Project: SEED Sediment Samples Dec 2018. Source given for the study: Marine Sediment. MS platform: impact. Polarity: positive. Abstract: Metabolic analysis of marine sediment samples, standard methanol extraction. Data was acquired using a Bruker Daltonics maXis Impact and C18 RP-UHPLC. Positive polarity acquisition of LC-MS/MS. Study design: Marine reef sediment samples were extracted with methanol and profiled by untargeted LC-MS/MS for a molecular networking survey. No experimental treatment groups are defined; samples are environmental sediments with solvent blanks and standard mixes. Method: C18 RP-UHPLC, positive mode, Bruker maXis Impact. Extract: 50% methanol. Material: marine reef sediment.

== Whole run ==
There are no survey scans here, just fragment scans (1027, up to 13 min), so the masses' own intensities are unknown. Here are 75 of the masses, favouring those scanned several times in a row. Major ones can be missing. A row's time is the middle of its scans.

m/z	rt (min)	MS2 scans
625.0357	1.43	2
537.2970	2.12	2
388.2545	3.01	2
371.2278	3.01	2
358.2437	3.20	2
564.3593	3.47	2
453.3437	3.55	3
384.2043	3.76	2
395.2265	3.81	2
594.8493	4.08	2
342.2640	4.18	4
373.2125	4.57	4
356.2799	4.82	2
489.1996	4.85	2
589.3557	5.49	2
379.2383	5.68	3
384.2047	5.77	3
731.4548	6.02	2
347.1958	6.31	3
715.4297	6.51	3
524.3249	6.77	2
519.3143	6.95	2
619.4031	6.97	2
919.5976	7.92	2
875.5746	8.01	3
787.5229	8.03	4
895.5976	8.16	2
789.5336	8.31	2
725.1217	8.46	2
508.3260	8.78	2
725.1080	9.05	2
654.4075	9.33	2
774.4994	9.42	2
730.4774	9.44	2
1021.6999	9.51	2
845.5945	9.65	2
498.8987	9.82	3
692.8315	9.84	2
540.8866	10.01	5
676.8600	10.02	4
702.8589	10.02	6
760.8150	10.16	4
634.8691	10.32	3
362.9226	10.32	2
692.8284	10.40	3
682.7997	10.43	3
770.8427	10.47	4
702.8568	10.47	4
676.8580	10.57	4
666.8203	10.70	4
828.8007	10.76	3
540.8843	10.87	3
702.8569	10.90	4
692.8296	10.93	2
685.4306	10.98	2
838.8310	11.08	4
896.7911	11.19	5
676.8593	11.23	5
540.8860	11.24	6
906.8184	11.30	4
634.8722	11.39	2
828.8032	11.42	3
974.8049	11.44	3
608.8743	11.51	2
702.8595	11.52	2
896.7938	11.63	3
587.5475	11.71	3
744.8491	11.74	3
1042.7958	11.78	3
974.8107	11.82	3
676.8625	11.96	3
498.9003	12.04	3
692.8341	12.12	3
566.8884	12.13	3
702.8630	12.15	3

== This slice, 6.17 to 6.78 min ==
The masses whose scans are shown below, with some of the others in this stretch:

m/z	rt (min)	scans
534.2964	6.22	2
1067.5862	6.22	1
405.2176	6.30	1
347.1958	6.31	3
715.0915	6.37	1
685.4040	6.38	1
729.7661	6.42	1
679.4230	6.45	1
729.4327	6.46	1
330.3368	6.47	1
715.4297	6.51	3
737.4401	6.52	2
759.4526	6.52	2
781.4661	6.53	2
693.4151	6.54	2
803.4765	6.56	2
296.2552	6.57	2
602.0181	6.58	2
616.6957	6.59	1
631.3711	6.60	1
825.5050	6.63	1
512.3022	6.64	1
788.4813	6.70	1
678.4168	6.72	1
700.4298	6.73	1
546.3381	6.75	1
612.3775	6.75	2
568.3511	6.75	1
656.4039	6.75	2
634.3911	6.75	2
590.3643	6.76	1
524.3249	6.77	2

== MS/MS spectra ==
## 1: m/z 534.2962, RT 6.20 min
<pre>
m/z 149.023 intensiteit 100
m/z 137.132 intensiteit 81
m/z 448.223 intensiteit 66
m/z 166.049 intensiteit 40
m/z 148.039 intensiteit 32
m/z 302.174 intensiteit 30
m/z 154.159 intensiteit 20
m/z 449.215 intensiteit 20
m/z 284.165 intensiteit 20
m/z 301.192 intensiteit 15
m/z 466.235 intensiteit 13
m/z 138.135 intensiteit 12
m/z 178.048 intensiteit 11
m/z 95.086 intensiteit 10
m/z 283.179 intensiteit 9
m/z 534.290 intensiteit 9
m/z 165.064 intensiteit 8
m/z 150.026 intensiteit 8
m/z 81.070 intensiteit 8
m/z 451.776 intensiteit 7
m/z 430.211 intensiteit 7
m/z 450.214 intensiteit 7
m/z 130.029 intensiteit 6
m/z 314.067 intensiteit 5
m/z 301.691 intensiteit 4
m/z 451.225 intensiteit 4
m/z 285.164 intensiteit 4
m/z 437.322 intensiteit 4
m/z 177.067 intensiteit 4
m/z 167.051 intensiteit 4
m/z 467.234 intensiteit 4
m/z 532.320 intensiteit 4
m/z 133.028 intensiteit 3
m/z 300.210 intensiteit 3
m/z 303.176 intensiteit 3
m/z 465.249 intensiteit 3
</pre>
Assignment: Fragments with one fitting formula: 154.159 C10H20N+, 137.132 C10H17+, 81.070 C6H9+. No formula scored well. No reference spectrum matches.

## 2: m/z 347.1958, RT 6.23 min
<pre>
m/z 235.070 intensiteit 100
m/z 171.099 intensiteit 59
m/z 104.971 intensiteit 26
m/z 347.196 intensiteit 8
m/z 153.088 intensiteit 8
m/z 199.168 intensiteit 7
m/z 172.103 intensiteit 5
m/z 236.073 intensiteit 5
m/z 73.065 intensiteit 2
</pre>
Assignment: Peaks explained: 235.070 C7H17NaO5P+, 104.971 H3NaO3P+. Tentative composition C15H33NaO5P+. Confidence 0.82.

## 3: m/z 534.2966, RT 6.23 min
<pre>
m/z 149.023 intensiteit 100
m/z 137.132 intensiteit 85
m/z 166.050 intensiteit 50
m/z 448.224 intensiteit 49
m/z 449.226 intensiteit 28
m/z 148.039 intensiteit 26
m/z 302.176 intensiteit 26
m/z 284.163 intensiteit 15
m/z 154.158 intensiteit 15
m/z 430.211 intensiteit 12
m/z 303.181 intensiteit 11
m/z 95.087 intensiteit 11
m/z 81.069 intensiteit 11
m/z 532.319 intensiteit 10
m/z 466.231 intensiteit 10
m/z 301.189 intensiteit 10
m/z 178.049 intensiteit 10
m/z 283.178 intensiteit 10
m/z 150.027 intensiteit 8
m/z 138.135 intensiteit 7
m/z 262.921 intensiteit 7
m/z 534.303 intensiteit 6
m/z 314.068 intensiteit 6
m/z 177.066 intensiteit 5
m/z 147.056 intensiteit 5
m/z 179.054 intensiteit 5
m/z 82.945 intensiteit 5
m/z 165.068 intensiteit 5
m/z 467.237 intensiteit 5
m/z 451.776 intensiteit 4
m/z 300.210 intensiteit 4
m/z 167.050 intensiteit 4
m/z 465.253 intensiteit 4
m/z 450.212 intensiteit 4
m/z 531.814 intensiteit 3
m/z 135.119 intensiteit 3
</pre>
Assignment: Fragments with one fitting formula: 154.158 C10H20N+, 137.132 C10H17+, 81.069 C6H9+. Formula candidates: C31H40N3O5+ 0.21. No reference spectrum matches.

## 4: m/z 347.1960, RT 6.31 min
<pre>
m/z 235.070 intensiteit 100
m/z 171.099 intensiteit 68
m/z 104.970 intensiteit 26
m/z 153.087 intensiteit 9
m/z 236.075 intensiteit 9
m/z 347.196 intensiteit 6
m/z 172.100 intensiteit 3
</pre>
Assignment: Tentative composition C15H33NaO5P+. Confidence 0.82.

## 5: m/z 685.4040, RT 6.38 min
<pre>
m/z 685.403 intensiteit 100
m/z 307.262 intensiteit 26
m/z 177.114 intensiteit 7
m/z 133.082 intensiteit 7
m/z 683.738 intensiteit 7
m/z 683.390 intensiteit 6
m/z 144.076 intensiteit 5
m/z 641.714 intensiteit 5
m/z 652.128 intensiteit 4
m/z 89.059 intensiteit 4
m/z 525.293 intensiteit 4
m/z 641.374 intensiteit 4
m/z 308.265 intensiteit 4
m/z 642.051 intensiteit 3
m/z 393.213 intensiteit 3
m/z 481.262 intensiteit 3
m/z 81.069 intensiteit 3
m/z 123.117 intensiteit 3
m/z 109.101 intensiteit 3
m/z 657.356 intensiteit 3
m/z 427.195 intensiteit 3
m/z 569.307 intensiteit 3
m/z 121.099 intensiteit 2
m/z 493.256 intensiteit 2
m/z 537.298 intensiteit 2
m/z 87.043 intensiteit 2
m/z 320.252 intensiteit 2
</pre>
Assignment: Fragments with one fitting formula: 144.076 C5H10N3O2+, 123.117 C9H15+, 109.101 C8H13+, 89.059 C4H9O2+, 81.069 C6H9+. Commonly read as 89.059 (polyethylene glycol unit), though other structures fit. No formula scored well. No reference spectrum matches.

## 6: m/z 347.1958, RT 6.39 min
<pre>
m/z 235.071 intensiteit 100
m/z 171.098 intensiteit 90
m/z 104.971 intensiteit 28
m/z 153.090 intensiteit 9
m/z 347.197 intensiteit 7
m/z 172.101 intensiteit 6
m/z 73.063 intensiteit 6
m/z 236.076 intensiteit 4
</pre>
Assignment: Tentative composition C15H33NaO5P+. Confidence 0.82.

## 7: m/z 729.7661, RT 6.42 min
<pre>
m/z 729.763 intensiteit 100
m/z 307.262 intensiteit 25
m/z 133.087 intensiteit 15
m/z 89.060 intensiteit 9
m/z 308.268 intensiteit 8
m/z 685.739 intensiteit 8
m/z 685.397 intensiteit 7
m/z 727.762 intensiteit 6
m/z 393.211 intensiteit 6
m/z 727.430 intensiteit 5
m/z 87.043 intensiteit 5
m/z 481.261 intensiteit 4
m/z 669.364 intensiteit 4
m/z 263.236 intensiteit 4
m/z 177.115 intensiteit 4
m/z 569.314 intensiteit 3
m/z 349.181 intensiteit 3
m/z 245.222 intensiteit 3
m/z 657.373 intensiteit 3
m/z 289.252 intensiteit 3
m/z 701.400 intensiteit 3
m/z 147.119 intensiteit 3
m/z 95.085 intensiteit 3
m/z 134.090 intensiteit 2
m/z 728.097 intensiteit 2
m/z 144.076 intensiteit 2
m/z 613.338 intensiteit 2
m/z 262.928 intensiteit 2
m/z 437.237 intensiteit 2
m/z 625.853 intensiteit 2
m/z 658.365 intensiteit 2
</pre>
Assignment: Fragments with one fitting formula: 144.076 C5H10N3O2+, 95.085 C7H11+, 89.060 C4H9O2+. Commonly read as 89.060 (polyethylene glycol unit), though other structures fit. No formula scored well. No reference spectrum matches.

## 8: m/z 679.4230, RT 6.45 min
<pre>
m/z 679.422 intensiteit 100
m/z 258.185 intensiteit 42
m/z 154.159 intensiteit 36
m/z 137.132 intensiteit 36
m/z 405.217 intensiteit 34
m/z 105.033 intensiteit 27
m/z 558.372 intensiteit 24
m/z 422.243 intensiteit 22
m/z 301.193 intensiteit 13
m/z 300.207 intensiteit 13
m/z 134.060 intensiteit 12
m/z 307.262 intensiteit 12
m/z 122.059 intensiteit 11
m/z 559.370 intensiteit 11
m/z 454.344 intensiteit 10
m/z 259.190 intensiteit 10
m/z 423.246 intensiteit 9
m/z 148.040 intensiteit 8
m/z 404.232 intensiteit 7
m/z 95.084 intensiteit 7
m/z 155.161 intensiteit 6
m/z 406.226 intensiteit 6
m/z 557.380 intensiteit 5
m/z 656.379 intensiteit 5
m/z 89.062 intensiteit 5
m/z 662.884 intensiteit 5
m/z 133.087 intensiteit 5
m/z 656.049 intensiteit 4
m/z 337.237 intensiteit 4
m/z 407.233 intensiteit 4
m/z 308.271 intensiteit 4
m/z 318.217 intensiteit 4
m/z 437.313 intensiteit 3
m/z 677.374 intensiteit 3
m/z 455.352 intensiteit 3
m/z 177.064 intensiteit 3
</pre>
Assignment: Ion C42H55N4O4+, likely [M+H]+ of C42H54N4O4; structure open. Confidence 0.77.

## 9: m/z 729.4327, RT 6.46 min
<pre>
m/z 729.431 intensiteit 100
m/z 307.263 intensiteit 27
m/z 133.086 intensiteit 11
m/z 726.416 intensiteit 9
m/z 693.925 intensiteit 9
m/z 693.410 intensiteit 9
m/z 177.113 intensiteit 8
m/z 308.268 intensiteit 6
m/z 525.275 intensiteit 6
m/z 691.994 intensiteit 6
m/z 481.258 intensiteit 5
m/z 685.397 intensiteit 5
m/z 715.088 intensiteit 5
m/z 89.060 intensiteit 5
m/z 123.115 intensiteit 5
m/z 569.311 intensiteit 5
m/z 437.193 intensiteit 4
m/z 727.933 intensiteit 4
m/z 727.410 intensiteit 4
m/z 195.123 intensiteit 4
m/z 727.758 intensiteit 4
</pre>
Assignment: Mass differences fit 2 H2O to 693.410. Fragments with one fitting formula: 133.086 C6H13O3+. Commonly read as 133.086 (polyethylene glycol unit), though other structures fit. No formula scored well. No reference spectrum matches.

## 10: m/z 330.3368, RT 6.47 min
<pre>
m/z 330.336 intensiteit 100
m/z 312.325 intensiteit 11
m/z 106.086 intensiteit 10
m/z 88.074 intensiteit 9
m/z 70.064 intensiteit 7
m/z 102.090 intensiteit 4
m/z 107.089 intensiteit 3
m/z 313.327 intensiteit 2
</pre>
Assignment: Mass differences fit H2O to 312.325. The ion is C20H44NO2+. This scan alone may not settle the call. Confidence 0.97.
Chance of each structure for C20H43NO2 [M+H]+: 2-[hexadecyl(2-hydroxyethyl)amino]ethanol, CCCCCCCCCCCCCCCCN(CCO)CCO: 43% | other: 57%

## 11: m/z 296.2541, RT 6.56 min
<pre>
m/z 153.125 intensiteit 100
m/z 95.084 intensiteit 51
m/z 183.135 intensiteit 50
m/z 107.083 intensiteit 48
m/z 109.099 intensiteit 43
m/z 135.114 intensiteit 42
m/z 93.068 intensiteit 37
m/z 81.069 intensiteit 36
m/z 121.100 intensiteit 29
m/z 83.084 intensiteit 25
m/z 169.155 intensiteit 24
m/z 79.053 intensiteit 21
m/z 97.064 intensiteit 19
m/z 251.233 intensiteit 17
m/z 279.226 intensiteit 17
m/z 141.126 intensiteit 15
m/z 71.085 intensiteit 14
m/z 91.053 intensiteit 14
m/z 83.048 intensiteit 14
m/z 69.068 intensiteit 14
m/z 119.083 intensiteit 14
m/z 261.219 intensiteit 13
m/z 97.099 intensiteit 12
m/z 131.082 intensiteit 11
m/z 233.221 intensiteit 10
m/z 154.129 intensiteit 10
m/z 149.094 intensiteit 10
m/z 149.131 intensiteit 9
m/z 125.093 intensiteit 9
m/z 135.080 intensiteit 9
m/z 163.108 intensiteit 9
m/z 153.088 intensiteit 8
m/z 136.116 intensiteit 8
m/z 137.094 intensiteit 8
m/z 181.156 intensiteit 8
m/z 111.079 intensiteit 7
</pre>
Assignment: Mass differences fit CH3NO to 251.233. Fragments with one fitting formula: 71.085 C5H11+. No formula scored well. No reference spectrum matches.

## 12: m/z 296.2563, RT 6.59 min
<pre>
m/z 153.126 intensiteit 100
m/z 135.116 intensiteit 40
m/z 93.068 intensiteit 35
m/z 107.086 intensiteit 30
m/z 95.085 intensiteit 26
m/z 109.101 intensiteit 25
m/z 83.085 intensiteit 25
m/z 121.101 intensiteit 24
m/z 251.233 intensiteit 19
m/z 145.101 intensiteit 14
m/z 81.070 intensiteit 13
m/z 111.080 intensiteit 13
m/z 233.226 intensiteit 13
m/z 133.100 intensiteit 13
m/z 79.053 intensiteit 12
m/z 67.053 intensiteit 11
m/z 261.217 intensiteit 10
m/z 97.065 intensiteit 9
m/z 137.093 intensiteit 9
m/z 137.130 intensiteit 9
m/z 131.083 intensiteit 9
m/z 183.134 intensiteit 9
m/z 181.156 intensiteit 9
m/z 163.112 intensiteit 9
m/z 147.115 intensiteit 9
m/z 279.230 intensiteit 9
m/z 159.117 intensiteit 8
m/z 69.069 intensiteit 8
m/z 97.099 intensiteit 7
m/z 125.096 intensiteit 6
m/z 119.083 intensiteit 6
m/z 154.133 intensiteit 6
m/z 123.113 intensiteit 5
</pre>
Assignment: Mass differences fit CH3NO to 251.233. Fragments with one fitting formula: 121.101 C9H13+, 111.080 C7H11O+, 109.101 C8H13+, 95.085 C7H11+, 81.070 C6H9+. No formula scored well. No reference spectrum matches.

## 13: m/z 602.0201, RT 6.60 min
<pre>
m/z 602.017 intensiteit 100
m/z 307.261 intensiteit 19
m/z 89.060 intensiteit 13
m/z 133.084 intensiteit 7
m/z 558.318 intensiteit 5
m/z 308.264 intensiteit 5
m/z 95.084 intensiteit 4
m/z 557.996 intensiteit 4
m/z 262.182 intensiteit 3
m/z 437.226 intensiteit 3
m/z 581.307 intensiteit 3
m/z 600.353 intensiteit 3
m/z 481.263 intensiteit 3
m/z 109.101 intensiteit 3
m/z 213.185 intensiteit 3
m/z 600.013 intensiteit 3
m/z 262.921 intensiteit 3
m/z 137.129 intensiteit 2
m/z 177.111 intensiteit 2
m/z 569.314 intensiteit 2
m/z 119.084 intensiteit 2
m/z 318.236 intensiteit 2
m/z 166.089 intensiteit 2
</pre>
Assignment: Fragments with one fitting formula: 109.101 C8H13+, 89.060 C4H9O2+. Commonly read as 89.060 (polyethylene glycol unit), though other structures fit. No formula scored well. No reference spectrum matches.

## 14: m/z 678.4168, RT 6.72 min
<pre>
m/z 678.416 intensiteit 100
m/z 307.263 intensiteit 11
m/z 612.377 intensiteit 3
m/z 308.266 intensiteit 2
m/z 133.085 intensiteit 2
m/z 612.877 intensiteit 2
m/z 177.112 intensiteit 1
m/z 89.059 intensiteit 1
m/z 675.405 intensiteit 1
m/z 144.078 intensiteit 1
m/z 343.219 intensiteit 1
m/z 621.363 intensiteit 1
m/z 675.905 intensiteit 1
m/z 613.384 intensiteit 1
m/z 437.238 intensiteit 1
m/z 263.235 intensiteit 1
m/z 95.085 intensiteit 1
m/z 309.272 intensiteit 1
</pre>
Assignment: Fragments with one fitting formula: 133.085 C6H13O3+, 89.059 C4H9O2+. Commonly read as 133.085 (polyethylene glycol unit), though other structures fit. No formula scored well. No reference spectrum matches.

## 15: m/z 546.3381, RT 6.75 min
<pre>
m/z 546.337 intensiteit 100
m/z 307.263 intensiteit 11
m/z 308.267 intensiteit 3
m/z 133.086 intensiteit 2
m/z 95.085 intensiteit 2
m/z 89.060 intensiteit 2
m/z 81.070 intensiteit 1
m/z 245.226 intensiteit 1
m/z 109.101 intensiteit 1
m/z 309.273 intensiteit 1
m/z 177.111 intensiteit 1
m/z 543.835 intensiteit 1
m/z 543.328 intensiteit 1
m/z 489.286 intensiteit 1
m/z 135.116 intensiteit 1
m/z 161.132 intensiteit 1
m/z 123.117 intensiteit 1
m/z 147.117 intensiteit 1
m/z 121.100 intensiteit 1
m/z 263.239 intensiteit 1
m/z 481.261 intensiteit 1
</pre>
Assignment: Fragments with one fitting formula: 135.116 C10H15+, 109.101 C8H13+, 95.085 C7H11+, 89.060 C4H9O2+, 81.070 C6H9+. Commonly read as 89.060 (polyethylene glycol unit), though other structures fit. No formula scored well. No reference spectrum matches.

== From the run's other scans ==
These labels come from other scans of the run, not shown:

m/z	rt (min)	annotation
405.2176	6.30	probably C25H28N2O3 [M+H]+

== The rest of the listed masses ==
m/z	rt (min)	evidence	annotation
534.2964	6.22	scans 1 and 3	unknown
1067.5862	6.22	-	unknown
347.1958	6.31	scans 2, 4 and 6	tentatively C15H33NaO5P+
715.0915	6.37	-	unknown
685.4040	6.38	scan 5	unknown
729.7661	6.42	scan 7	unknown
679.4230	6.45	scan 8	probably C42H54N4O4 [M+H]+
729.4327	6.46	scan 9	unknown
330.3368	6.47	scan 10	probably C20H44NO2+
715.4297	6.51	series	probably a PEG-type polymer or detergent, one of a series 44.026 Da apart in neutral mass
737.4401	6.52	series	probably a PEG-type polymer or detergent, one of a series 44.026 Da apart in neutral mass
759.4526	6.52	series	probably a PEG-type polymer or detergent, one of a series 44.026 Da apart in neutral mass
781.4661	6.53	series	probably a PEG-type polymer or detergent, one of a series 44.026 Da apart in neutral mass
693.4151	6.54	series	probably a PEG-type polymer or detergent, one of a series 44.026 Da apart in neutral mass
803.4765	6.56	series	probably a PEG-type polymer or detergent, one of a series 44.026 Da apart in neutral mass
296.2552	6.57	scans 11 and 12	unknown
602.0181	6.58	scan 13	unknown
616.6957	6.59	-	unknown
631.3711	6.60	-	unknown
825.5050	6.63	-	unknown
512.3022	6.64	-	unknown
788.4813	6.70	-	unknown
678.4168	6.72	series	probably a PEG-type polymer or detergent, one of a series 44.026 Da apart in neutral mass
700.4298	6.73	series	probably a PEG-type polymer or detergent, one of a series 44.026 Da apart in neutral mass
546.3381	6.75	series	probably a PEG-type polymer or detergent, one of a series 44.026 Da apart in neutral mass
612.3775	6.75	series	probably a PEG-type polymer or detergent, one of a series 44.026 Da apart in neutral mass
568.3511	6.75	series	probably a PEG-type polymer or detergent, one of a series 44.026 Da apart in neutral mass
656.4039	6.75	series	probably a PEG-type polymer or detergent, one of a series 44.026 Da apart in neutral mass
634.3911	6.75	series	probably a PEG-type polymer or detergent, one of a series 44.026 Da apart in neutral mass
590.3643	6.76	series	probably a PEG-type polymer or detergent, one of a series 44.026 Da apart in neutral mass
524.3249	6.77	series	probably a PEG-type polymer or detergent, one of a series 44.026 Da apart in neutral mass